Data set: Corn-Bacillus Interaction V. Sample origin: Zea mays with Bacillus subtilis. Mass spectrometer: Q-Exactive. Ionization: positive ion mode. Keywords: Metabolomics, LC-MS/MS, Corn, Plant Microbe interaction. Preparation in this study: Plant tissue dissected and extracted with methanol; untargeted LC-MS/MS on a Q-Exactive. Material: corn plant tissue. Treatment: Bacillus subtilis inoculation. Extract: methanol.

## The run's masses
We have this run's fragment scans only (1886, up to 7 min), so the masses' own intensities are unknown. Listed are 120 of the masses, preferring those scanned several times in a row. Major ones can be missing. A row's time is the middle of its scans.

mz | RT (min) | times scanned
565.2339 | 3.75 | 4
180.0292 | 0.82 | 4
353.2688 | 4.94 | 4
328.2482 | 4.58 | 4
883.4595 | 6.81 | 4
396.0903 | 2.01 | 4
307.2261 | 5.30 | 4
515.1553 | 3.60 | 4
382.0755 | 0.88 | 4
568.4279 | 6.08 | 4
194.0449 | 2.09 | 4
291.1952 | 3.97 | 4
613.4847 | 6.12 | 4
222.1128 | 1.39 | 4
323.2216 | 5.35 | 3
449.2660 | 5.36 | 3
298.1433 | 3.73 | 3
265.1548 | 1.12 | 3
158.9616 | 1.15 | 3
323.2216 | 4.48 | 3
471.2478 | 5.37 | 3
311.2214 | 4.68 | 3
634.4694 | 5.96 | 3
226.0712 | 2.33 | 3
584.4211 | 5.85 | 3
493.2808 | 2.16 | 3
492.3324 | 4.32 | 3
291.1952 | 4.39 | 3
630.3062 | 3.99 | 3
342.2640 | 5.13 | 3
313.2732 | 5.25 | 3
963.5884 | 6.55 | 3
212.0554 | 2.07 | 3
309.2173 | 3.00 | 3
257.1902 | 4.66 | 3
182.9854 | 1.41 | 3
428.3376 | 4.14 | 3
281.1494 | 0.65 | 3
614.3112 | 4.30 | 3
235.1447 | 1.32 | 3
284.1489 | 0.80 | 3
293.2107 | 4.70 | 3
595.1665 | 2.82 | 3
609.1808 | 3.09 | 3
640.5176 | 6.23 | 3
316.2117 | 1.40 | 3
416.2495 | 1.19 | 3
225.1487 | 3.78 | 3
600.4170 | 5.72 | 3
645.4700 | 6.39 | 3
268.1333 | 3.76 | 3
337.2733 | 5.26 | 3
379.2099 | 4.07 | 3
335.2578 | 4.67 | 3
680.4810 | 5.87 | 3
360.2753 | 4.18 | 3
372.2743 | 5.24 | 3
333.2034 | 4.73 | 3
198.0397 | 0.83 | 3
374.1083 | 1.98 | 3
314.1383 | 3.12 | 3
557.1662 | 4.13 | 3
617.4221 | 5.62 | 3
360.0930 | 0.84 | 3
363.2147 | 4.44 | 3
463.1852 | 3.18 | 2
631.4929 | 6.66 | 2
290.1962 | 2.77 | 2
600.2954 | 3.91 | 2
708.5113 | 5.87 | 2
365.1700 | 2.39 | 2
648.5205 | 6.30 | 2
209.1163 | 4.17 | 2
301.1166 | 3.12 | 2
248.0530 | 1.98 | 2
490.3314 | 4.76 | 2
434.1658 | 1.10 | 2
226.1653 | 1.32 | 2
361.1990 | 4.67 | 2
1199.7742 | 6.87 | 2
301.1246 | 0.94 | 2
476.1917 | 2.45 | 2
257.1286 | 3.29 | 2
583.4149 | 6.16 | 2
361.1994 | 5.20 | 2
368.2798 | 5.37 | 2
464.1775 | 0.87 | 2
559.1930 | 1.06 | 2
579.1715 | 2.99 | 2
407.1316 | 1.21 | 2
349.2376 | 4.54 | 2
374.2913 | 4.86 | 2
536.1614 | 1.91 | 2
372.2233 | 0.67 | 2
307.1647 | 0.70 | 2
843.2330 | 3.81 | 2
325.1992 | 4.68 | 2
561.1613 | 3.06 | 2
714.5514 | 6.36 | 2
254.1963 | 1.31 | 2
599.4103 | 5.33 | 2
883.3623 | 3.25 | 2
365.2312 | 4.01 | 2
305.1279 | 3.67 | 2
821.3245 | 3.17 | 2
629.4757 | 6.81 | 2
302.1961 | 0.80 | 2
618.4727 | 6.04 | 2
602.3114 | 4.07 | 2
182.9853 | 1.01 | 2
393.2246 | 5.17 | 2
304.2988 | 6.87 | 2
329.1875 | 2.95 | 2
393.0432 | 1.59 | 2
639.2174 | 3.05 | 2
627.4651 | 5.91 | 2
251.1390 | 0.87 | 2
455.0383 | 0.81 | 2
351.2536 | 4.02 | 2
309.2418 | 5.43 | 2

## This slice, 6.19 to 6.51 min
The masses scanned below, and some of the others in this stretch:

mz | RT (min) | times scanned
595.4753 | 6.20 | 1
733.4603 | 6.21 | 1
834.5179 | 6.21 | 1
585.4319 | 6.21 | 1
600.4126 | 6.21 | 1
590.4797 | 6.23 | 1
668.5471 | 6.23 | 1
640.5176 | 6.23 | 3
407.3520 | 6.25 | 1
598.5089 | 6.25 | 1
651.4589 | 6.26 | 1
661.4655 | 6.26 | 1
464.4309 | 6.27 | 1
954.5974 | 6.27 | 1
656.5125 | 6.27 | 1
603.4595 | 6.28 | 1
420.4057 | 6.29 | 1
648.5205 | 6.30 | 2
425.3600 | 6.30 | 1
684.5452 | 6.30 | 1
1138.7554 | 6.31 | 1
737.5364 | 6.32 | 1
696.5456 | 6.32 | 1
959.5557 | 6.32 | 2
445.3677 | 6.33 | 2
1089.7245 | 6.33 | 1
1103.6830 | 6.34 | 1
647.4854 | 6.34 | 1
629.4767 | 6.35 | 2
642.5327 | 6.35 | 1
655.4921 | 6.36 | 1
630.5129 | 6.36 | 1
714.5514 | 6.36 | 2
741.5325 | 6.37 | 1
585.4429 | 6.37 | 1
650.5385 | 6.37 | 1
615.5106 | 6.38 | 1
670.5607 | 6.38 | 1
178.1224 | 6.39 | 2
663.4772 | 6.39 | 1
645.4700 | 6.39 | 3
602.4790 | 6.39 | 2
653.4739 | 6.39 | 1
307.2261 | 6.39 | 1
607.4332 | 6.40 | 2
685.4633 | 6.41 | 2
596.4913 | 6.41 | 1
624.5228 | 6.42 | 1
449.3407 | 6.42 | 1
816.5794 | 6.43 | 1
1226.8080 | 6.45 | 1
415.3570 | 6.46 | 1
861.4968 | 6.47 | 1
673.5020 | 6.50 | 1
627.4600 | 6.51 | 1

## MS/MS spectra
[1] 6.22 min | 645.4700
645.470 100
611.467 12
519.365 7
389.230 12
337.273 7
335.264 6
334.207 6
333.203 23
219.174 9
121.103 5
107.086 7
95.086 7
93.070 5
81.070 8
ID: Tentative composition C37H66NaO7+. Confidence 0.68. Likely class: Fatty Acyls.
Chance of each structure for C37H66O7 [M+Na]+: Bullatacin, CCCCCCCCCCC(O)C1CCC(C2CCC(C(O)CCCCCCCCCCC(O)CC3=CC(C)OC3=O)O2)O1, p=0.25 | Bullatacinone, CCCCCCCCCCC(O)C1CCC(C2CCC(C(O)CCCCCCCCCCC3CC(CC(C)=O)C(=O)O3)O2)O1, p=0.05 | something else, p=0.70
Peak formulas, by exact mass: 81.070: C6H9+ | 93.070: C7H9+ | 95.086: C7H11+ | 107.086: C8H11+ | 219.174: C15H23O+ | 333.203: C18H30NaO4+ | 389.230: C21H34NaO5+ | 519.365: C29H52NaO6+ | 645.470: C37H66NaO7+ (precursor)

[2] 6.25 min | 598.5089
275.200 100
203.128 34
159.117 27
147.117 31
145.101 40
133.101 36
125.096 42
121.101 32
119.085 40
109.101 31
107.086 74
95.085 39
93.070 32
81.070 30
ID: By mass alone: 159.117 C12H15+, 147.117 C11H15+, 145.101 C11H13+, 133.101 C10H13+, 125.096 C8H13O+, 119.085 C9H11+, 109.101 C8H13+, 107.086 C8H11+, 95.085 C7H11+, 93.070 C7H9+, 81.070 C6H9+.

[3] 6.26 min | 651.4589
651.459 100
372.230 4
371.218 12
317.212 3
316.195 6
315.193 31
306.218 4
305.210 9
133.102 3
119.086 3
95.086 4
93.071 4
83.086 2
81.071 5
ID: Tentative composition C39H64NaO6+. Confidence 0.60.
Peak formulas, by exact mass: 81.071: C6H9+ | 83.086: C6H11+ | 93.071: C7H9+ | 95.086: C7H11+ | 119.086: C9H11+ | 133.102: C10H13+ | 306.218: C19H30O3+• | 315.193: C18H28NaO3+ | 317.212: C20H29O3+ | 371.218: C21H32NaO4+ | 372.230: C23H32O4+• | 651.459: C39H64NaO6+ (precursor)

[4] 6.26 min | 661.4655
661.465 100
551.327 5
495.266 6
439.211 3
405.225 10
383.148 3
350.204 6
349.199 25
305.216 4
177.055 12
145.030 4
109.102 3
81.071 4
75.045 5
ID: Tentative composition C37H66NaO8+. Confidence 0.68.
Chance of each structure for C37H66O8 [M+Na]+: CCCCCCCCCCCCCCCC(=O)OCC(O)COC(=O)CC=CCC1C(O)CC(O)C1C=CC(O)CCCCC, p=0.23 | CCCCCC(O)C=CC1C(O)CC(O)C1CC=CCC(=O)OCC(O)COC(=O)CCCCCCCCCCCCC(C)C, p=0.13 | something else, p=0.64
Peak formulas, by exact mass: 75.045: C3H7O2+ | 81.071: C6H9+ | 109.102: C8H13+ | 177.055: C10H9O3+ | 349.199: C18H30NaO5+ | 405.225: C21H34NaO6+ | 661.465: C37H66NaO8+ (precursor)

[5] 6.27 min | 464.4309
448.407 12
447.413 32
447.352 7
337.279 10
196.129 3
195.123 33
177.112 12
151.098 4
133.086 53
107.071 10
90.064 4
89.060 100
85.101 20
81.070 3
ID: [M+NH4]+ of C26H54O5; a weak lead is 2-[2-[2-(2-octadecoxyethoxy)ethoxy]ethoxy]ethanol, CCCCCCCCCCCCCCCCCCOCCOCCOCCOCCO or something close to it. Confidence 0.66.
Peak formulas, by exact mass: 85.101: C6H13+ | 195.123: C8H19O5+

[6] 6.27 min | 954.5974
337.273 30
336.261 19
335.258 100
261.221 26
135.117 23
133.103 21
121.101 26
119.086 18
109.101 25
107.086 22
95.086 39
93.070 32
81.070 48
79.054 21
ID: By mass alone: 135.117 C10H15+, 119.086 C9H11+, 109.101 C8H13+, 107.086 C8H11+, 95.086 C7H11+, 93.070 C7H9+, 81.070 C6H9+, 79.054 C6H7+.

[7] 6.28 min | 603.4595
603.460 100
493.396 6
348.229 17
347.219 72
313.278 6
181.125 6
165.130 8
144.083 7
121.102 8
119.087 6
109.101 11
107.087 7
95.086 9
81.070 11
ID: By mass alone: 109.101 C8H13+, 95.086 C7H11+, 81.070 C6H9+.

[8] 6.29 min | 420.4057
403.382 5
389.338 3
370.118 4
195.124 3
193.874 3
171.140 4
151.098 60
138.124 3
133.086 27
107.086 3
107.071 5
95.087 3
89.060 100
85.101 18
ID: [M+NH4]+ of C24H50O4; a weak lead is 2-[2-(2-octadecoxyethoxy)ethoxy]ethanol, CCCCCCCCCCCCCCCCCCOCCOCCOCCO or something close to it. Confidence 0.65.
Peak formulas, by exact mass: 85.101: C6H13+ | 107.071: C4H11O3+

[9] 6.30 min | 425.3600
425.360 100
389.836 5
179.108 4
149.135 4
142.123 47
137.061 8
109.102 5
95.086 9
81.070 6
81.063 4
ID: Comes out with scan 8, and together they fit one molecule, C24H50O4, as [M+NH4]+ there and [M+Na]+ here. From this scan alone: By mass alone: 142.123 C8H16NO+, 109.102 C8H13+, 95.086 C7H11+, 81.070 C6H9+.

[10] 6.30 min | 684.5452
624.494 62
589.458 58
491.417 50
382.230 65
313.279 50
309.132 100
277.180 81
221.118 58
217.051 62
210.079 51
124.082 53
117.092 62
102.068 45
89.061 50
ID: No annotation.

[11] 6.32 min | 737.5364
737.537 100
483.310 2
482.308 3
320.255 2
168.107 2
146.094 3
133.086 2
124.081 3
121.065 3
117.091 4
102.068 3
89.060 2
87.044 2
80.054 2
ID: Probably HexCer 34:2;O3, C40H75NO9, as [M+Na]+. The selected precursor is its M+1 isotope peak. Confidence 0.83.

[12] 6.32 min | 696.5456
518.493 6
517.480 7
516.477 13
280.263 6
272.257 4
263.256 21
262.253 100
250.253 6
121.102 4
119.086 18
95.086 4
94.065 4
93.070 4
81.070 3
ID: A weak lead: HexCer 34:3;O2, C40H73NO8, [M+H]+. Confidence 0.54.
Peak formulas, by exact mass: 95.086: C7H11+ | 119.086: C9H11+ | 250.253: C17H32N+ | 262.253: C18H32N+ | 280.263: C18H34NO+ | 516.477: C34H62NO2+ | 517.480: C31H65O5+ | 518.493: C34H64NO2+

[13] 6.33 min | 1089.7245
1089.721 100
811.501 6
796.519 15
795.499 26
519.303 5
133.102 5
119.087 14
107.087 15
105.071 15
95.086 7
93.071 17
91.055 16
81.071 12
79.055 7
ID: By mass alone: 133.102 C10H13+, 95.086 C7H11+, 93.071 C7H9+, 91.055 C7H7+, 81.071 C6H9+, 79.055 C6H7+. Often a marker: 91.055 (benzyl or tropylium); isomers are possible.

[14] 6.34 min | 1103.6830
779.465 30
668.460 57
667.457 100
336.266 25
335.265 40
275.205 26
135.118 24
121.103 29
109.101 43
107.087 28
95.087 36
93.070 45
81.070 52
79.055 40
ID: By mass alone: 109.101 C8H13+, 93.070 C7H9+, 81.070 C6H9+, 79.055 C6H7+.

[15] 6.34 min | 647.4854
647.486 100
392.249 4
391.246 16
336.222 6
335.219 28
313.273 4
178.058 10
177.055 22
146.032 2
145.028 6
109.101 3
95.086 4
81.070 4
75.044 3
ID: Ion C37H68NaO7+, likely [M+Na]+ of C37H68O7; structure open. Confidence 0.75.
Peak formulas, by exact mass: 75.044: C3H7O2+ | 81.070: C6H9+ | 95.086: C7H11+ | 109.101: C8H13+ | 145.028: C9H5O2+ | 177.055: C10H9O3+ | 313.273: C19H37O3+ | 335.219: C18H32NaO4+ | 391.246: C21H36NaO5+ | 647.486: C37H68NaO7+ (precursor)

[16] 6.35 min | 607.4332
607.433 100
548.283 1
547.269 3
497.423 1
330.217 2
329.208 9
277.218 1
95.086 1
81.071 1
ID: Tentative composition C37H60NaO5+.
Peak formulas, by exact mass: 81.071: C6H9+ | 95.086: C7H11+ | 329.208: C19H30NaO3+ | 607.433: C37H60NaO5+ (precursor)

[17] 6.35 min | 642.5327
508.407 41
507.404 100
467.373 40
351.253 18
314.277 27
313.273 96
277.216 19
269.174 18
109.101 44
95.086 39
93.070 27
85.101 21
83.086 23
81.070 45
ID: Tentative composition C37H72NO7+. Confidence 0.51.
Peak formulas, by exact mass: 81.070: C6H9+ | 83.086: C6H11+ | 85.101: C6H13+ | 93.070: C7H9+ | 95.086: C7H11+ | 109.101: C8H13+ | 269.174: C15H25O4+ | 277.216: C18H29O2+ | 313.273: C19H37O3+ | 351.253: C21H35O4+ | 467.373: C28H51O5+

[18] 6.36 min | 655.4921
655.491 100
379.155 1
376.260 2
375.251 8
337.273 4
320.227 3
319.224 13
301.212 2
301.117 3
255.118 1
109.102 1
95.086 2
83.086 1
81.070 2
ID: Ion C39H68NaO6+, likely [M+Na]+ of C39H68O6; structure open. Confidence 0.75.
Peak formulas, by exact mass: 81.070: C6H9+ | 83.086: C6H11+ | 95.086: C7H11+ | 301.212: C18H30NaO2+ | 319.224: C18H32NaO3+ | 375.251: C21H36NaO4+ | 655.491: C39H68NaO6+ (precursor)

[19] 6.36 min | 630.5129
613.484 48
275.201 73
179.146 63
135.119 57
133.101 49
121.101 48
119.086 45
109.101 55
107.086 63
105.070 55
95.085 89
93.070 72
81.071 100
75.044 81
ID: Ion C39H68NO5+, likely [M+NH4]+ of C39H64O5; structure open. Confidence 0.76.
Peak formulas, by exact mass: 75.044: C3H7O2+ | 81.071: C6H9+ | 93.070: C7H9+ | 95.085: C7H11+ | 105.070: C8H9+ | 107.086: C8H11+ | 109.101: C8H13+ | 119.086: C9H11+ | 133.101: C10H13+ | 275.201: C18H27O2+ | 613.484: C39H65O5+ loss of NH3

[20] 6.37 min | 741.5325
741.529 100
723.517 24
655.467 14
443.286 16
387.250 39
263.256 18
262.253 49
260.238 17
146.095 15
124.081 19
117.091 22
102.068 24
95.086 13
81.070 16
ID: By mass alone: 117.091 C6H13O2+, 81.070 C6H9+.

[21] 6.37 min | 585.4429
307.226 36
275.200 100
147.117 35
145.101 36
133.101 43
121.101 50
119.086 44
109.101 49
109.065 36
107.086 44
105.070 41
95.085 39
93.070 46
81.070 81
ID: By mass alone: 147.117 C11H15+, 145.101 C11H13+, 133.101 C10H13+, 119.086 C9H11+, 109.101 C8H13+, 109.065 C7H9O+, 107.086 C8H11+, 105.070 C8H9+, 95.085 C7H11+, 93.070 C7H9+, 81.070 C6H9+. Tentative formulas, best first: C37H62O3P+, score 0.09.

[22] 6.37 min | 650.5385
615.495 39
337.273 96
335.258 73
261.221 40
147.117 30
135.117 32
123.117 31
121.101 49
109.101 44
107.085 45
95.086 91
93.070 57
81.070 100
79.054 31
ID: Appears at about the same time as scan 18, and the two masses fit one molecule, C39H68O6, as [M+Na]+ there and [M+NH4]+ here. That would make the ion C39H72NO6+.
Peak formulas, by exact mass: 79.054: C6H7+ | 81.070: C6H9+ | 93.070: C7H9+ | 95.086: C7H11+ | 107.085: C8H11+ | 109.101: C8H13+ | 123.117: C9H15+ | 135.117: C10H15+ | 147.117: C11H15+ | 261.221: C18H29O+ | 335.258: C21H35O3+ | 337.273: C21H37O3+ | 615.495: C39H67O5+ loss of H2O + NH3

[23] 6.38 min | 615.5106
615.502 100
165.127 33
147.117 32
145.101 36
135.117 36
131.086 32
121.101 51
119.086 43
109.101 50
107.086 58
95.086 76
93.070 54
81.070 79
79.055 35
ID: By mass alone: 165.127 C11H17O+, 147.117 C11H15+, 145.101 C11H13+, 135.117 C10H15+, 131.086 C10H11+, 119.086 C9H11+, 109.101 C8H13+, 107.086 C8H11+, 95.086 C7H11+, 93.070 C7H9+, 81.070 C6H9+, 79.055 C6H7+. Tentative formulas, best first: C41H68NaO2+, score 0.38.

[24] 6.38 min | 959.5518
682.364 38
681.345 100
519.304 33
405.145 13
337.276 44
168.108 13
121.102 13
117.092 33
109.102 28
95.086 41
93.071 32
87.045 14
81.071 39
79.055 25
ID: Tentative composition C49H84O16P+. Confidence 0.58.
Peak formulas, by exact mass: 79.055: C6H7+ | 81.071: C6H9+ | 87.045: C4H7O2+ | 93.071: C7H9+ | 95.086: C7H11+ | 109.102: C8H13+ | 405.145: C21H26O6P+

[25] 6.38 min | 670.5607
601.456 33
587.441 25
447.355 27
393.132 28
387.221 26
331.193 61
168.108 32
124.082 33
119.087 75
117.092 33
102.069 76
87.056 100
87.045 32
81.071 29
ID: Tentative composition C39H76NO7+.

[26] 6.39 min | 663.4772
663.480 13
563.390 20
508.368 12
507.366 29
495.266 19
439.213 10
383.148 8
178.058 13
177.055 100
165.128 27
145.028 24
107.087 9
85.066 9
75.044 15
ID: By mass alone: 165.128 C11H17O+, 85.066 C5H9O+, 75.044 C3H7O2+.

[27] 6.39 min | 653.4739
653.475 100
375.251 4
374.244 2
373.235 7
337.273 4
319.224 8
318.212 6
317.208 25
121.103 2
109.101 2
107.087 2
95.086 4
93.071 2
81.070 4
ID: Ion C39H66NaO6+, likely [M+Na]+ of C39H66O6; structure open. Confidence 0.74.
Peak formulas, by exact mass: 81.070: C6H9+ | 93.071: C7H9+ | 95.086: C7H11+ | 109.101: C8H13+ | 317.208: C18H30NaO3+ | 319.224: C18H32NaO3+ | 373.235: C21H34NaO4+ | 653.475: C39H66NaO6+ (precursor)

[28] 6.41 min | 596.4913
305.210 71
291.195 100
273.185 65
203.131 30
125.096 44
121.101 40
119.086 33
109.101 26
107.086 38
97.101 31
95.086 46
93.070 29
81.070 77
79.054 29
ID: By mass alone: 119.086 C9H11+, 109.101 C8H13+, 107.086 C8H11+, 97.101 C7H13+, 95.086 C7H11+, 93.070 C7H9+, 81.070 C6H9+, 79.054 C6H7+.

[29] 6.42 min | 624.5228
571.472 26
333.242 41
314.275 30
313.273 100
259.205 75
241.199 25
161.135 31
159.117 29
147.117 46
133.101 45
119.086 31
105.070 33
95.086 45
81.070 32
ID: Tentative composition C37H70NO6+.
Peak formulas, by exact mass: 81.070: C6H9+ | 95.086: C7H11+ | 105.070: C8H9+ | 119.086: C9H11+ | 133.101: C10H13+ | 147.117: C11H15+ | 159.117: C12H15+ | 259.205: C18H27O+ | 313.273: C19H37O3+ | 333.242: C21H33O3+ | 571.472: C37H63O4+ loss of 2 H2O + NH3

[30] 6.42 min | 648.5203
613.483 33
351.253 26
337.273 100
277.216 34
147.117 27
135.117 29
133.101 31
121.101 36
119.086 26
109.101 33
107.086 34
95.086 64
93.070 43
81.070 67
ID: Tentative composition C39H70NO6+.
Peak formulas, by exact mass: 81.070: C6H9+ | 93.070: C7H9+ | 95.086: C7H11+ | 107.086: C8H11+ | 109.101: C8H13+ | 119.086: C9H11+ | 133.101: C10H13+ | 135.117: C10H15+ | 147.117: C11H15+ | 277.216: C18H29O2+ | 337.273: C21H37O3+ | 351.253: C21H35O4+ | 613.483: C39H65O5+ loss of H2O + NH3

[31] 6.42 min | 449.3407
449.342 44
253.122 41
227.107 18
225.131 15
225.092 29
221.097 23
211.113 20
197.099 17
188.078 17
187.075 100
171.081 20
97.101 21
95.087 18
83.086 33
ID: Ion C31H45O2+, likely [M+H]+ of C31H44O2; structure open. Confidence 0.70.
Peak formulas, by exact mass: 83.086: C6H11+ | 97.101: C7H13+ | 171.081: C12H11O+ | 187.075: C12H11O2+ | 211.113: C15H15O+ | 221.097: C16H13O+ | 225.092: C15H13O2+ | 227.107: C15H15O2+ | 253.122: C17H17O2+ | 449.342: C31H45O2+ (precursor)

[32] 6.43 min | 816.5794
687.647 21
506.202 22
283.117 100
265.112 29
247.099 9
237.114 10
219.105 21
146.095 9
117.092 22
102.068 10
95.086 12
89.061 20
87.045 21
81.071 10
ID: By mass alone: 95.086 C7H11+, 89.061 C4H9O2+, 87.045 C4H7O2+, 81.071 C6H9+. Often a marker: 89.061 (polyethylene glycol unit); isomers are possible.

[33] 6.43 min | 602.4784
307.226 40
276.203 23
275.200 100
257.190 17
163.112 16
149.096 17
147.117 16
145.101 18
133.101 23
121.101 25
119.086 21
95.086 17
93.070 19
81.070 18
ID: Tentative composition C37H64NO5+. Confidence 0.56.
Peak formulas, by exact mass: 81.070: C6H9+ | 93.070: C7H9+ | 95.086: C7H11+ | 119.086: C9H11+ | 133.101: C10H13+ | 145.101: C11H13+ | 147.117: C11H15+ | 149.096: C10H13O+ | 163.112: C11H15O+ | 257.190: C18H25O+ | 275.200: C18H27O2+ | 307.226: C19H31O3+

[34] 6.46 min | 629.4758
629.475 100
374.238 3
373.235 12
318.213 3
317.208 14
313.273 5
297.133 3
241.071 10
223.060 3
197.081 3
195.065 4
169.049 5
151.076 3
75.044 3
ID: Tentative composition C37H66NaO6+.
Peak formulas, by exact mass: 75.044: C3H7O2+ | 151.076: C9H11O2+ | 169.049: C8H9O4+ | 195.065: C10H11O4+ | 197.081: C10H13O4+ | 223.060: C11H11O5+ | 241.071: C11H13O6+ | 297.133: C15H21O6+ | 313.273: C19H37O3+ | 317.208: C18H30NaO3+ | 373.235: C21H34NaO4+ | 629.475: C37H66NaO6+ (precursor)

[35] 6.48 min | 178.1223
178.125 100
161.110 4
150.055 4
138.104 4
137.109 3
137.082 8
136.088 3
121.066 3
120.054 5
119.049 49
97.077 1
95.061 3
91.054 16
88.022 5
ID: Neutral losses: C3H9N to 119.049. By mass alone: 91.054 C7H7+. Often a marker: 91.054 (benzyl or tropylium); isomers are possible. Tentative formulas, best first: C11H16NO+, score 0.35.

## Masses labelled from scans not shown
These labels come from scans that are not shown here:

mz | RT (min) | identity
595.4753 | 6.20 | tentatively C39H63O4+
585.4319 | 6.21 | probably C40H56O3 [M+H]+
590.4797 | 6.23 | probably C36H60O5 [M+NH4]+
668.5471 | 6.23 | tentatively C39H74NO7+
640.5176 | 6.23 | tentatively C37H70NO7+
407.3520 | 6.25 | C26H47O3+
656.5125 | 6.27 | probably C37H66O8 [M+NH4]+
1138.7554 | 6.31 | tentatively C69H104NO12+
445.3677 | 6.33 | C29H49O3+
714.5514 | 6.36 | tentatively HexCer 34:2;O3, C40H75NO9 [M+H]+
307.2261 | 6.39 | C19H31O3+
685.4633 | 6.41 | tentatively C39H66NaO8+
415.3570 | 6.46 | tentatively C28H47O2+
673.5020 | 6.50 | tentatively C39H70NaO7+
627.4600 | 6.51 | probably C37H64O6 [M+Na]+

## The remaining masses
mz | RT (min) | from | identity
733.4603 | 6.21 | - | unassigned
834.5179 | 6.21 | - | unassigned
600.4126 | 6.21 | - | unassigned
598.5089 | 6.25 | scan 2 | unassigned
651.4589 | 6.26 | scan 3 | tentatively C39H64NaO6+
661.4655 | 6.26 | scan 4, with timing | probably [M+Na]+ of the molecule that gives 656.5125 (C37H66O8)
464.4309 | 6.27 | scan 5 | tentatively 2-[2-[2-(2-octadecoxyethoxy)ethoxy]ethoxy]ethanol or an isomer, C26H54O5 [M+NH4]+, usually a lab contaminant
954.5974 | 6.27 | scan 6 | unassigned
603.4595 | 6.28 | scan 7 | unassigned
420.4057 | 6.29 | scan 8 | tentatively 2-[2-(2-octadecoxyethoxy)ethoxy]ethanol or an isomer, C24H50O4 [M+NH4]+, usually a lab contaminant
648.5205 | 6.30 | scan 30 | tentatively C39H70NO6+
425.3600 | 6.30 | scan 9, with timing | probably [M+Na]+ of the molecule that gives 420.4057 (tentatively 2-[2-(2-octadecoxyethoxy)ethoxy]ethanol or an isomer), usually a lab contaminant
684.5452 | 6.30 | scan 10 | unassigned
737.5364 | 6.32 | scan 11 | perhaps an isotope peak of C40H75NNaO9+
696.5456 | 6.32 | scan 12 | tentatively HexCer 34:3;O2, C40H73NO8 [M+H]+
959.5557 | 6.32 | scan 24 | tentatively C49H84O16P+
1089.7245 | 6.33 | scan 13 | unassigned
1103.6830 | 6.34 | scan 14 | unassigned
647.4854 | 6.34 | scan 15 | probably C37H68O7 [M+Na]+
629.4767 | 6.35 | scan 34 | tentatively C37H66NaO6+
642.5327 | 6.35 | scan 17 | tentatively C37H72NO7+
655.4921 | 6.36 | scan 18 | probably C39H68O6 [M+Na]+
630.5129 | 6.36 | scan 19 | probably C39H64O5 [M+NH4]+
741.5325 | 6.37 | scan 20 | unassigned
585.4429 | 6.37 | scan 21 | unassigned
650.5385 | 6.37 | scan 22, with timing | probably [M+NH4]+ of the molecule that gives 655.4921 (C39H68O6)
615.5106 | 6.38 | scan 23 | unassigned
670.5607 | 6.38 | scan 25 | tentatively C39H76NO7+
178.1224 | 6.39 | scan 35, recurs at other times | unassigned (perhaps background, or a peak's tail)
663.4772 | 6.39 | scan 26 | unassigned
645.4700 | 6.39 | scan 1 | tentatively C37H66NaO7+
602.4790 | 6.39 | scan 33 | tentatively C37H64NO5+
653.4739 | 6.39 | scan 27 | probably C39H66O6 [M+Na]+
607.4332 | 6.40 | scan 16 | tentatively C37H60NaO5+
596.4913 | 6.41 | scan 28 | unassigned
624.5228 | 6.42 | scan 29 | tentatively C37H70NO6+
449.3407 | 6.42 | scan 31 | probably C31H44O2 [M+H]+
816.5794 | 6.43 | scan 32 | unassigned
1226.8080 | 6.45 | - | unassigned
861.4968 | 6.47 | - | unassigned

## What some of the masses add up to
- At 6.27 min, 2 masses probably come from one molecule, C37H66O8: 656.5125 [M+NH4]+ and 661.4655 [M+Na]+.
- At 6.29 min, 2 masses probably come from one molecule, tentatively 2-[2-(2-octadecoxyethoxy)ethoxy]ethanol or an isomer (C24H50O4), usually a lab contaminant: 420.4057 [M+NH4]+ and 425.3600 [M+Na]+.
- At 6.36 min, 2 masses probably come from one molecule, C39H68O6: 655.4921 [M+Na]+ and 650.5385 [M+NH4]+.